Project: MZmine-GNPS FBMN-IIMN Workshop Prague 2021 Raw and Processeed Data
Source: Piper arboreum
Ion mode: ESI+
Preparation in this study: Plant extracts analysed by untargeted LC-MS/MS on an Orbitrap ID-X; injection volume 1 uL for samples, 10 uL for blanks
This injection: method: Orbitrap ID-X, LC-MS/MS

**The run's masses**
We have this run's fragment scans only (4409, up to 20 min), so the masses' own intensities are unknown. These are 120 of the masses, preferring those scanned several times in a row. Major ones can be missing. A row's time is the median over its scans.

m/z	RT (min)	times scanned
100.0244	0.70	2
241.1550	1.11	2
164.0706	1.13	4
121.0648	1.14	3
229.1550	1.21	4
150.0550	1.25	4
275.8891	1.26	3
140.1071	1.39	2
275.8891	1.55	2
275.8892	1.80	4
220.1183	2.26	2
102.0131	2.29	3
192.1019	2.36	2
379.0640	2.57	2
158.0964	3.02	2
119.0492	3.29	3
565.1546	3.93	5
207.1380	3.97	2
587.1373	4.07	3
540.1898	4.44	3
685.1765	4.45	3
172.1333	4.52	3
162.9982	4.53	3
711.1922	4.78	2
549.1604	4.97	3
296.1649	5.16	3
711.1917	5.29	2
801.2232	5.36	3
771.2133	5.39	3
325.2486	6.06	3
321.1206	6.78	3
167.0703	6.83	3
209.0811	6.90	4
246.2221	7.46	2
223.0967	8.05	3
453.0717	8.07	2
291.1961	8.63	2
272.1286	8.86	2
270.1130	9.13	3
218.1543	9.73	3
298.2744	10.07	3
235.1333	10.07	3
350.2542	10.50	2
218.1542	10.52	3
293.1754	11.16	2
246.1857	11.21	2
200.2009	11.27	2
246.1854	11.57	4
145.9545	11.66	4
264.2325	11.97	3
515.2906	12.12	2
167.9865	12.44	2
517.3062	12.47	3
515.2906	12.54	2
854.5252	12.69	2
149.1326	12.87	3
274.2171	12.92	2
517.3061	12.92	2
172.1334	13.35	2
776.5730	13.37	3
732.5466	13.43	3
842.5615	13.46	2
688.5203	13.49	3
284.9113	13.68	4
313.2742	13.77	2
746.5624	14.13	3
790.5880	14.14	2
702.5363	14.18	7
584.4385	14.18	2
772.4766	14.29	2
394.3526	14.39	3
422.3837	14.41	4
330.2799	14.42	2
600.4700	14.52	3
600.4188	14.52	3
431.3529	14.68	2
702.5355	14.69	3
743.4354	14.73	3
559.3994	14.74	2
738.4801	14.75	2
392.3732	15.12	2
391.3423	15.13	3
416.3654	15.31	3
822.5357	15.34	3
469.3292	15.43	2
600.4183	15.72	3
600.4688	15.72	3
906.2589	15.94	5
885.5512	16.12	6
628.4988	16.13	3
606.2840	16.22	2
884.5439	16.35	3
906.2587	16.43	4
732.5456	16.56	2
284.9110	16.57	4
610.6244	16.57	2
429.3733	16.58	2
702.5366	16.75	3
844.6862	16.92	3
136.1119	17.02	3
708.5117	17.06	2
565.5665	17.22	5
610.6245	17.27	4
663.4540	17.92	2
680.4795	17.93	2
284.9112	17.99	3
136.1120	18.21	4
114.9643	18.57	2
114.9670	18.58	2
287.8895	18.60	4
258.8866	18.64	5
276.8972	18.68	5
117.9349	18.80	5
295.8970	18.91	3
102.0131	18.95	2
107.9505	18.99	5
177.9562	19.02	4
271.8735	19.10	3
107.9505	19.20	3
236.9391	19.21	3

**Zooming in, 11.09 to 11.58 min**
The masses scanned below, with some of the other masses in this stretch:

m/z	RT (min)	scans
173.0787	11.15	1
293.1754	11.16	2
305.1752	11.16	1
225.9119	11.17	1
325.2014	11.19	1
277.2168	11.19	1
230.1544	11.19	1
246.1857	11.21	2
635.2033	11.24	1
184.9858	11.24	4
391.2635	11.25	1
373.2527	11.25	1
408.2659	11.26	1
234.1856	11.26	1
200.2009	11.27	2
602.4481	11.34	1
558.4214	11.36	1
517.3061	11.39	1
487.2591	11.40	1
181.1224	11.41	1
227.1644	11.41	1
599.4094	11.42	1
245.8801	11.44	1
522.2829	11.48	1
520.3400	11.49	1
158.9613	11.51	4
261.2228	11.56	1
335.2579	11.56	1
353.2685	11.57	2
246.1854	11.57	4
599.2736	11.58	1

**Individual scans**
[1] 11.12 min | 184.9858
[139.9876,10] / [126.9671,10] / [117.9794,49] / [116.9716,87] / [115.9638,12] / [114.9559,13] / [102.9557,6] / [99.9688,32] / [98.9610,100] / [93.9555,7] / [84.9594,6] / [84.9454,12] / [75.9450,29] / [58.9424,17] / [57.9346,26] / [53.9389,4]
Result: Likely inorganic or metal-containing ion.

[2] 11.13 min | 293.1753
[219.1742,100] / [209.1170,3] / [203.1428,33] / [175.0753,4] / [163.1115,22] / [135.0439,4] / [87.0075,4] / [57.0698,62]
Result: Ion C17H25O4+, likely [M+H]+ of C17H24O4; structure open.
Fragment ions: m/z 57.0698 C4H9+; m/z 87.0075 C3H3O3+; m/z 135.0439 C8H7O2+ (loss of C9H18O2); m/z 163.1115 C11H15O+ (loss of C6H10O3); m/z 203.1428 C14H19O+ (loss of C3H6O3); m/z 219.1742 C15H23O+ (loss of C2H2O3)
Ranked candidates for C17H24O4 [M+H]+: 3-(3,5-ditert-butyl-4-hydroxyphenyl)-2-oxopropanoic acid, CC(C)(C)c1cc(CC(=O)C(=O)O)cc(C(C)(C)C)c1O 48%; not listed 52%

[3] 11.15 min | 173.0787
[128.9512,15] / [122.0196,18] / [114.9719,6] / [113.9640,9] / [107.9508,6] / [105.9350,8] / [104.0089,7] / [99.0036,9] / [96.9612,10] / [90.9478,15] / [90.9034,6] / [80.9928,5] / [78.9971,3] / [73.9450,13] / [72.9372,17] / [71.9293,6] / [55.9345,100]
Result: Likely inorganic or metal-containing ion.

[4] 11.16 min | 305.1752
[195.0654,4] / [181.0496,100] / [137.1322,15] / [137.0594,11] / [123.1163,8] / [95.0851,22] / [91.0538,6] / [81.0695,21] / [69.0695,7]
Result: Ion C18H25O4+, likely [M+H]+ of C18H24O4; structure open.
Fragment ions: m/z 69.0695 C5H9+; m/z 81.0695 C6H9+; m/z 91.0538 C7H7+; m/z 95.0851 C7H11+; m/z 123.1163 C9H15+ (loss of C9H10O4); m/z 137.0594 C8H9O2+ (loss of C10H16O2); m/z 137.1322 C10H17+ (loss of C8H8O4); m/z 181.0496 C9H9O4+ (loss of C9H16); m/z 195.0654 C10H11O4+ (loss of C8H14)
Ranked candidates for C18H24O4 [M+H]+: 3-Polyprenyl-4-hydroxy-5-methoxybenzoate, COc1cc(C(=O)O)cc(CC=C(C)CCC=C(C)C)c1O 28%; not listed 72%

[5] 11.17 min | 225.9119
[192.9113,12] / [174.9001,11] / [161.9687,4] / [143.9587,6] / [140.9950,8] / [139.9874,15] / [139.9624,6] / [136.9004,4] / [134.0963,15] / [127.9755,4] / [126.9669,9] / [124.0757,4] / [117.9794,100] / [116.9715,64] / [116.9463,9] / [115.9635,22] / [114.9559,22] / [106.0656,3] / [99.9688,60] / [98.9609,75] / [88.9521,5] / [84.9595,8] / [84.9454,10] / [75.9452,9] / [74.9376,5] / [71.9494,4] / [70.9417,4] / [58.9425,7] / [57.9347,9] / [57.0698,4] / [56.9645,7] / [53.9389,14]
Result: Likely inorganic or metal-containing ion.

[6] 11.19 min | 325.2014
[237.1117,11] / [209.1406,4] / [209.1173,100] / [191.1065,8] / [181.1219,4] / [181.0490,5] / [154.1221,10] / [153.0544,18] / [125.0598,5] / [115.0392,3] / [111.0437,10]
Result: Ion C18H29O5+, likely [M+H]+ of C18H28O5; structure open.
Fragment ions: m/z 111.0437 C6H7O2+; m/z 125.0598 C7H9O2+; m/z 153.0544 C8H9O3+ (loss of C10H20O2); m/z 181.0490 C9H9O4+ (loss of C9H20O); m/z 181.1219 C11H17O2+ (loss of C7H12O3); m/z 191.1065 C12H15O2+ (loss of C6H14O3); m/z 209.1173 C12H17O3+ (loss of C6H12O2); m/z 237.1117 C13H17O4+ (loss of C5H12O)

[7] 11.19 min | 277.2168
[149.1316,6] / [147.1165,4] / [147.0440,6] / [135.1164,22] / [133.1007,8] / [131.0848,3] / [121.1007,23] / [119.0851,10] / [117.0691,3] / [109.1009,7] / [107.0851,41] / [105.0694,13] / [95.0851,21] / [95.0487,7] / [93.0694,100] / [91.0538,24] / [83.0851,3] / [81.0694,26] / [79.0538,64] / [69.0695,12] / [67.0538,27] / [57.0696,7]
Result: Composition C18H29O2+; not identified further.
Fragment ions: m/z 57.0696 C4H9+; m/z 67.0538 C5H7+; m/z 69.0695 C5H9+; m/z 79.0538 C6H7+ (loss of C12H22O2); m/z 81.0694 C6H9+ (loss of C12H20O2); m/z 91.0538 C7H7+ (loss of C11H22O2); m/z 93.0694 C7H9+ (loss of C11H20O2); m/z 95.0487 C6H7O+ (loss of C12H22O); m/z 95.0851 C7H11+ (loss of C11H18O2); m/z 105.0694 C8H9+ (loss of C10H20O2); m/z 107.0851 C8H11+ (loss of C10H18O2); m/z 109.1009 C8H13+ (loss of C10H16O2); m/z 119.0851 C9H11+ (loss of C9H18O2); m/z 121.1007 C9H13+ (loss of C9H16O2); m/z 133.1007 C10H13+ (loss of C8H16O2); m/z 135.1164 C10H15+ (loss of C8H14O2); m/z 149.1316 C11H17+ (loss of C7H12O2)

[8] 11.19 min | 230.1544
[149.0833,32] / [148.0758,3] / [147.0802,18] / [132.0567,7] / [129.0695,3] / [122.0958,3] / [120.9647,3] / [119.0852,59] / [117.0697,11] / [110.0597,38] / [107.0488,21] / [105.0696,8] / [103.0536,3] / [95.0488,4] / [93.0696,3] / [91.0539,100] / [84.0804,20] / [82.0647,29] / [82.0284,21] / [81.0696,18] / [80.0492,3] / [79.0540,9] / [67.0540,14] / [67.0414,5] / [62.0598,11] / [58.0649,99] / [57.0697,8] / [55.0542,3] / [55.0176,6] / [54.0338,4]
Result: Composition C15H20NO+; not identified further.
Fragment ions: m/z 55.0176 C3H3O+ (loss of C12H17N); m/z 57.0697 C4H9+ (loss of C11H11NO); m/z 58.0649 C3H8N+ (loss of C12H12O); m/z 62.0598 C2H8NO+ (loss of C13H12); m/z 67.0540 C5H7+ (loss of C10H13NO); m/z 79.0540 C6H7+ (loss of C9H13NO); m/z 81.0696 C6H9+ (loss of C9H11NO); m/z 82.0284 C4H4NO+ (loss of C11H16); m/z 82.0647 C5H8N+ (loss of C10H12O); m/z 84.0804 C5H10N+ (loss of C10H10O); m/z 91.0539 C7H7+ (loss of C8H13NO); m/z 105.0696 C8H9+ (loss of C7H11NO); m/z 107.0488 C7H7O+ (loss of C8H13N); m/z 110.0597 C6H8NO+ (loss of C9H12); m/z 117.0697 C9H9+ (loss of C6H11NO); m/z 119.0852 C9H11+ (loss of C6H9NO); m/z 147.0802 C10H11O+ (loss of C5H9N); m/z 149.0833 C9H11NO+•
Ranked candidates for C15H19NO [M+H]+: 2,4,6,8-Decatetraenoic acid dehydropiperidide, CC=CC=CC=CC=CC(=O)N1C=CCCC1 33%; not listed 67%

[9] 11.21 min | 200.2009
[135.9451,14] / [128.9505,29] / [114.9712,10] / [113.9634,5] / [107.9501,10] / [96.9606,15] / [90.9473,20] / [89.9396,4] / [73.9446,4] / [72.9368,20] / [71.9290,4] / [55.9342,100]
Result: Composition C12H26NO+; not identified further. Some main peaks are unassigned, so the spectrum may be mixed.

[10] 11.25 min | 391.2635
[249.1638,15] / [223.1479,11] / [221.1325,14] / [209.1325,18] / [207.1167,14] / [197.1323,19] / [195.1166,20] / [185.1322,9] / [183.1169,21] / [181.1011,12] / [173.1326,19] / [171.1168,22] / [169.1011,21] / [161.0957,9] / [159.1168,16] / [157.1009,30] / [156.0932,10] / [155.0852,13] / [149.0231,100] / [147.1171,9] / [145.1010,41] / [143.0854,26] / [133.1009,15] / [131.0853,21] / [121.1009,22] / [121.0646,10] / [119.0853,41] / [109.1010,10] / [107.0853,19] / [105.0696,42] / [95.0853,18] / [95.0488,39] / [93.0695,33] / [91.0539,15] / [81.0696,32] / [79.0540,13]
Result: Fragments with one fitting formula: 173.1326 C13H17+, 171.1168 C13H15+, 169.1011 C13H13+, 159.1168 C12H15+, 157.1009 C12H13+, 155.0852 C12H11+, 145.1010 C11H13+, 143.0854 C11H11+, 133.1009 C10H13+, 131.0853 C10H11+, 121.1009 C9H13+, 121.0646 C8H9O+, 119.0853 C9H11+, 109.1010 C8H13+, 107.0853 C8H11+, 105.0696 C8H9+, 95.0853 C7H11+, 95.0488 C6H7O+, 93.0695 C7H9+, 91.0539 C7H7+, 81.0696 C6H9+, 79.0540 C6H7+. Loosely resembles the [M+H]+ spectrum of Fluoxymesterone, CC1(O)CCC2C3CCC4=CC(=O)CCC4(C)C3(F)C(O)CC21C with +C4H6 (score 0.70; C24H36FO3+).

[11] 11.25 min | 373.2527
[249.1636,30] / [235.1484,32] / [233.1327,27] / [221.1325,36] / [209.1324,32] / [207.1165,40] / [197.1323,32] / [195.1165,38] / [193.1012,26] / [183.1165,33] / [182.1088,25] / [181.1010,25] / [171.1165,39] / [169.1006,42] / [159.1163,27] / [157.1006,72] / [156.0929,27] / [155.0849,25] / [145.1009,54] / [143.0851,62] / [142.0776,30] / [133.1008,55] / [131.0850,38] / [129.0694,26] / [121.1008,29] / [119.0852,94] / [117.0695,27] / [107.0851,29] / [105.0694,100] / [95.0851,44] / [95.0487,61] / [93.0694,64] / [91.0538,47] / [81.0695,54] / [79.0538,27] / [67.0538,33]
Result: Formula candidates: C27H33O+ 0.89. Assuming C27H33O+: peaks explained: 249.1636 C19H21+, 233.1327 C18H17+, 221.1325 C17H17+, 209.1324 C16H17+, 207.1165 C16H15+, 197.1323 C15H17+, 195.1165 C15H15+, 193.1012 C15H13+, 183.1165 C14H15+, 181.1010 C14H13+, 171.1165 C13H15+, 169.1006 C13H13+, 159.1163 C12H15+, 157.1006 C12H13+, 155.0849 C12H11+, 145.1009 C11H13+, 143.0851 C11H11+, 133.1008 C10H13+, 131.0850 C10H11+, 129.0694 C10H9+, 121.1008 C9H13+, 119.0852 C9H11+, 117.0695 C9H9+, 107.0851 C8H11+, 105.0694 C8H9+, 95.0851 C7H11+, 95.0487 C6H7O+, 93.0694 C7H9+, 91.0538 C7H7+, 81.0695 C6H9+, 79.0538 C6H7+, 67.0538 C5H7+. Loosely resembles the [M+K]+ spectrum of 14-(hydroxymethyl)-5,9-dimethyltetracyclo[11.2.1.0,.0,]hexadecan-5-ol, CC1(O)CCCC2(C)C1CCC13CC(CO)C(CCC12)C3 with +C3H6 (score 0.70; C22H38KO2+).

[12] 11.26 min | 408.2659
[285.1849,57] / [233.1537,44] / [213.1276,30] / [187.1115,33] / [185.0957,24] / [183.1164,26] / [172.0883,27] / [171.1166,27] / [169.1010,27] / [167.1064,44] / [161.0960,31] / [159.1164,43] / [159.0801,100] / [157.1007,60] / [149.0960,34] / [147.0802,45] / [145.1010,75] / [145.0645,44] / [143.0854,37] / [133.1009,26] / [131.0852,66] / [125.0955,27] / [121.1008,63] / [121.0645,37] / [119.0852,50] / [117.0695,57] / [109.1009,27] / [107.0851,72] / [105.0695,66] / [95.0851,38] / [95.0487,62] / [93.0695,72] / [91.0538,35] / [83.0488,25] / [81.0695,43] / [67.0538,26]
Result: Fragments with one fitting formula: 171.1166 C13H15+, 169.1010 C13H13+, 167.1064 C10H15O2+, 159.1164 C12H15+, 157.1007 C12H13+, 149.0960 C10H13O+, 145.1010 C11H13+, 143.0854 C11H11+, 133.1009 C10H13+, 131.0852 C10H11+, 125.0955 C8H13O+, 121.1008 C9H13+, 121.0645 C8H9O+, 119.0852 C9H11+, 117.0695 C9H9+, 109.1009 C8H13+, 107.0851 C8H11+, 105.0695 C8H9+, 95.0851 C7H11+, 95.0487 C6H7O+, 93.0695 C7H9+, 91.0538 C7H7+, 83.0488 C5H7O+, 81.0695 C6H9+, 67.0538 C5H7+. Often a marker: 91.0538 (benzyl or tropylium); isomers are possible. Formula candidates: C25H34N3O2+ 0.13.

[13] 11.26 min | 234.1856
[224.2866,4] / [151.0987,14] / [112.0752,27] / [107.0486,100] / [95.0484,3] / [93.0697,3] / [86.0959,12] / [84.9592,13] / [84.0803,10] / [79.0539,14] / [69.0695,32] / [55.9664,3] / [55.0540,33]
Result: A weak lead: FA 10:3 amide of piperidine, C15H23NO, [M+H]+.
Fragment ions: m/z 55.0540 C4H7+ (loss of C11H17NO); m/z 69.0695 C5H9+ (loss of C10H15NO); m/z 79.0539 C6H7+ (loss of C9H17NO); m/z 84.0803 C5H10N+ (loss of C10H14O); m/z 86.0959 C5H12N+ (loss of C10H12O); m/z 107.0486 C7H7O+ (loss of C8H17N); m/z 112.0752 C6H10NO+ (loss of C9H14); m/z 151.0987 C9H13NO+•

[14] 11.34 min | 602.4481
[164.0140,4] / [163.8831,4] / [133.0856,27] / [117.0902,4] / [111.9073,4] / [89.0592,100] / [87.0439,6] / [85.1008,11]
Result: Ion C29H64NO11+, likely [M+NH4]+ of C29H60O11; structure open. Likely class: Organooxygen compounds.
Fragment ions: m/z 85.1008 C6H13+; m/z 87.0439 C4H7O2+; m/z 89.0592 C4H9O2+; m/z 133.0856 C6H13O3+
Ranked candidates for C29H60O11 [M+NH4]+: CCCCCCCCCOCCOCCOCCOCCOCCOCCOCCOCCOCCOCCO 18%; CCCCCCCC(C)OCCOCCOCCOCCOCCOCCOCCOCCOCCOCCO (in silico) 3%; not listed 79%

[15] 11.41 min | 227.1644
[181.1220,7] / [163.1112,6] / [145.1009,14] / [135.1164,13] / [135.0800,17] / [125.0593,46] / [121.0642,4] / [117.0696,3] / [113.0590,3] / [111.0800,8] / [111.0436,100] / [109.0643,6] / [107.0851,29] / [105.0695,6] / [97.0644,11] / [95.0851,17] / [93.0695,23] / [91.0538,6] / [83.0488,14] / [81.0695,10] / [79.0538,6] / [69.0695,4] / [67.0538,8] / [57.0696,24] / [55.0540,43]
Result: Ion C13H23O3+, likely [M+H]+ of C13H22O3; structure open.
Fragment ions: m/z 55.0540 C4H7+ (loss of C9H16O3); m/z 57.0696 C4H9+ (loss of C9H14O3); m/z 67.0538 C5H7+ (loss of C8H16O3); m/z 79.0538 C6H7+ (loss of C7H16O3); m/z 81.0695 C6H9+ (loss of C7H14O3); m/z 83.0488 C5H7O+ (loss of C8H16O2); m/z 91.0538 C7H7+; m/z 93.0695 C7H9+ (loss of C6H14O3); m/z 95.0851 C7H11+ (loss of C6H12O3); m/z 97.0644 C6H9O+ (loss of C7H14O2); m/z 105.0695 C8H9+; m/z 107.0851 C8H11+ (loss of C5H12O3); m/z 109.0643 C7H9O+ (loss of C6H14O2); m/z 111.0436 C6H7O2+ (loss of C7H16O); m/z 111.0800 C7H11O+ (loss of C6H12O2); m/z 121.0642 C8H9O+; m/z 125.0593 C7H9O2+ (loss of C6H14O); m/z 135.1164 C10H15+ (loss of C3H8O3); m/z 145.1009 C11H13+; m/z 163.1112 C11H15O+; m/z 181.1220 C11H17O2+ (loss of C2H6O)

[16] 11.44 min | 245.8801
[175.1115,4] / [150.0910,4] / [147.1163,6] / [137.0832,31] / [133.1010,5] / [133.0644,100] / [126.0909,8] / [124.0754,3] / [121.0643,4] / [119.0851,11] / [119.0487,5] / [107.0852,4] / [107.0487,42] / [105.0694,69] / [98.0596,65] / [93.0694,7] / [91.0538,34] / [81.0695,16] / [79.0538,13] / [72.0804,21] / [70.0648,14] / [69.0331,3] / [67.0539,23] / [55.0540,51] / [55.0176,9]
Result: No annotation.

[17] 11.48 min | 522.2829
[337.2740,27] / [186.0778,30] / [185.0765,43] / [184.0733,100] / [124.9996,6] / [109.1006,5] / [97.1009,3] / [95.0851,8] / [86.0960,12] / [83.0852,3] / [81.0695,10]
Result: Probably LPS 18:2, C24H44NO9P, as [M+H]+. A better scan would help confirm this.
Fragment ions: m/z 81.0695 C6H9+; m/z 86.0960 C5H12N+; m/z 95.0851 C7H11+; m/z 109.1006 C8H13+; m/z 124.9996 C2H6O4P+; m/z 184.0733 C5H15NO4P+; m/z 337.2740 C21H37O3+ (loss of C3H8NO6P)

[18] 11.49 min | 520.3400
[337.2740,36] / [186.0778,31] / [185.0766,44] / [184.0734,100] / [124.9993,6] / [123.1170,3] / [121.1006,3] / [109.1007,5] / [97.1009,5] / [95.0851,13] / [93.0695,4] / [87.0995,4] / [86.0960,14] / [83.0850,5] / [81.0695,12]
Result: Probably LPC 18:2, C26H50NO7P, as [M+H]+.
Fragment ions: m/z 81.0695 C6H9+; m/z 83.0850 C6H11+; m/z 86.0960 C5H12N+; m/z 95.0851 C7H11+; m/z 97.1009 C7H13+; m/z 109.1007 C8H13+; m/z 124.9993 C2H6O4P+; m/z 184.0734 C5H15NO4P+; m/z 337.2740 C21H37O3+ (loss of C5H14NO4P)

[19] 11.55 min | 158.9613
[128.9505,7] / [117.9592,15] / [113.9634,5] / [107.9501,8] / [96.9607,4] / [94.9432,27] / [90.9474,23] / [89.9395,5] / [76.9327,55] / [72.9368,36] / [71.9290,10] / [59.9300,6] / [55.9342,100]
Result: Likely salt cluster ion.

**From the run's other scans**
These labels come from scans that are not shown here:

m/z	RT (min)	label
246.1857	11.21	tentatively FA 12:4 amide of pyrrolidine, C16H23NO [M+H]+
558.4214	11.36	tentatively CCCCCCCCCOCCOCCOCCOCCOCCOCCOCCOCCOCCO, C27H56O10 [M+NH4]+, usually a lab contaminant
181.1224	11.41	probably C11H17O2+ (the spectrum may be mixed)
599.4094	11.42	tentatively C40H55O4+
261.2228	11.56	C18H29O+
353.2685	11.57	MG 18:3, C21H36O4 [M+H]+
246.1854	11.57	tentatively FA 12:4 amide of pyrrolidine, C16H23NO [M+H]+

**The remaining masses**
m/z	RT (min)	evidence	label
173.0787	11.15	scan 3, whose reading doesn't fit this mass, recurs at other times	unlabelled (perhaps background, or a peak's tail)
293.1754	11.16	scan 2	probably C17H24O4 [M+H]+
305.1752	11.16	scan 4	probably C18H24O4 [M+H]+
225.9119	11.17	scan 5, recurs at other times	probably an inorganic or metal-containing ion (perhaps background, or a peak's tail)
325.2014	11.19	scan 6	probably C18H28O5 [M+H]+
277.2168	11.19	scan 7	C18H29O2+
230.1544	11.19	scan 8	C15H20NO+
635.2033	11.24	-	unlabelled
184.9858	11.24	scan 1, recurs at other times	probably an inorganic or metal-containing ion (perhaps background, or a peak's tail)
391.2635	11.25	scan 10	unlabelled
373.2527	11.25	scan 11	unlabelled
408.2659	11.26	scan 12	unlabelled
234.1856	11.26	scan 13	tentatively FA 10:3 amide of piperidine, C15H23NO [M+H]+
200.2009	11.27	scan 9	probably C12H26NO+ (the spectrum may be mixed)
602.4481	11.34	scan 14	probably C29H60O11 [M+NH4]+
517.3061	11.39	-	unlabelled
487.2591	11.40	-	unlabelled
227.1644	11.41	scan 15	probably C13H22O3 [M+H]+
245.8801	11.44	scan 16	unlabelled
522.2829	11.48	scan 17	likely LPS 18:2, C24H44NO9P [M+H]+
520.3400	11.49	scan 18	likely LPC 18:2, C26H50NO7P [M+H]+
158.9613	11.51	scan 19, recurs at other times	probably a salt cluster ion (perhaps background, or a peak's tail)
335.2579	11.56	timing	probably [M+H-H2O]+ of the molecule that gives 353.2685 (MG 18:3)
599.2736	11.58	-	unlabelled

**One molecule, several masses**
- At 11.57 min, 2 masses probably come from one molecule, MG 18:3 (C21H36O4): 353.2685 [M+H]+ and 335.2579 [M+H-H2O]+.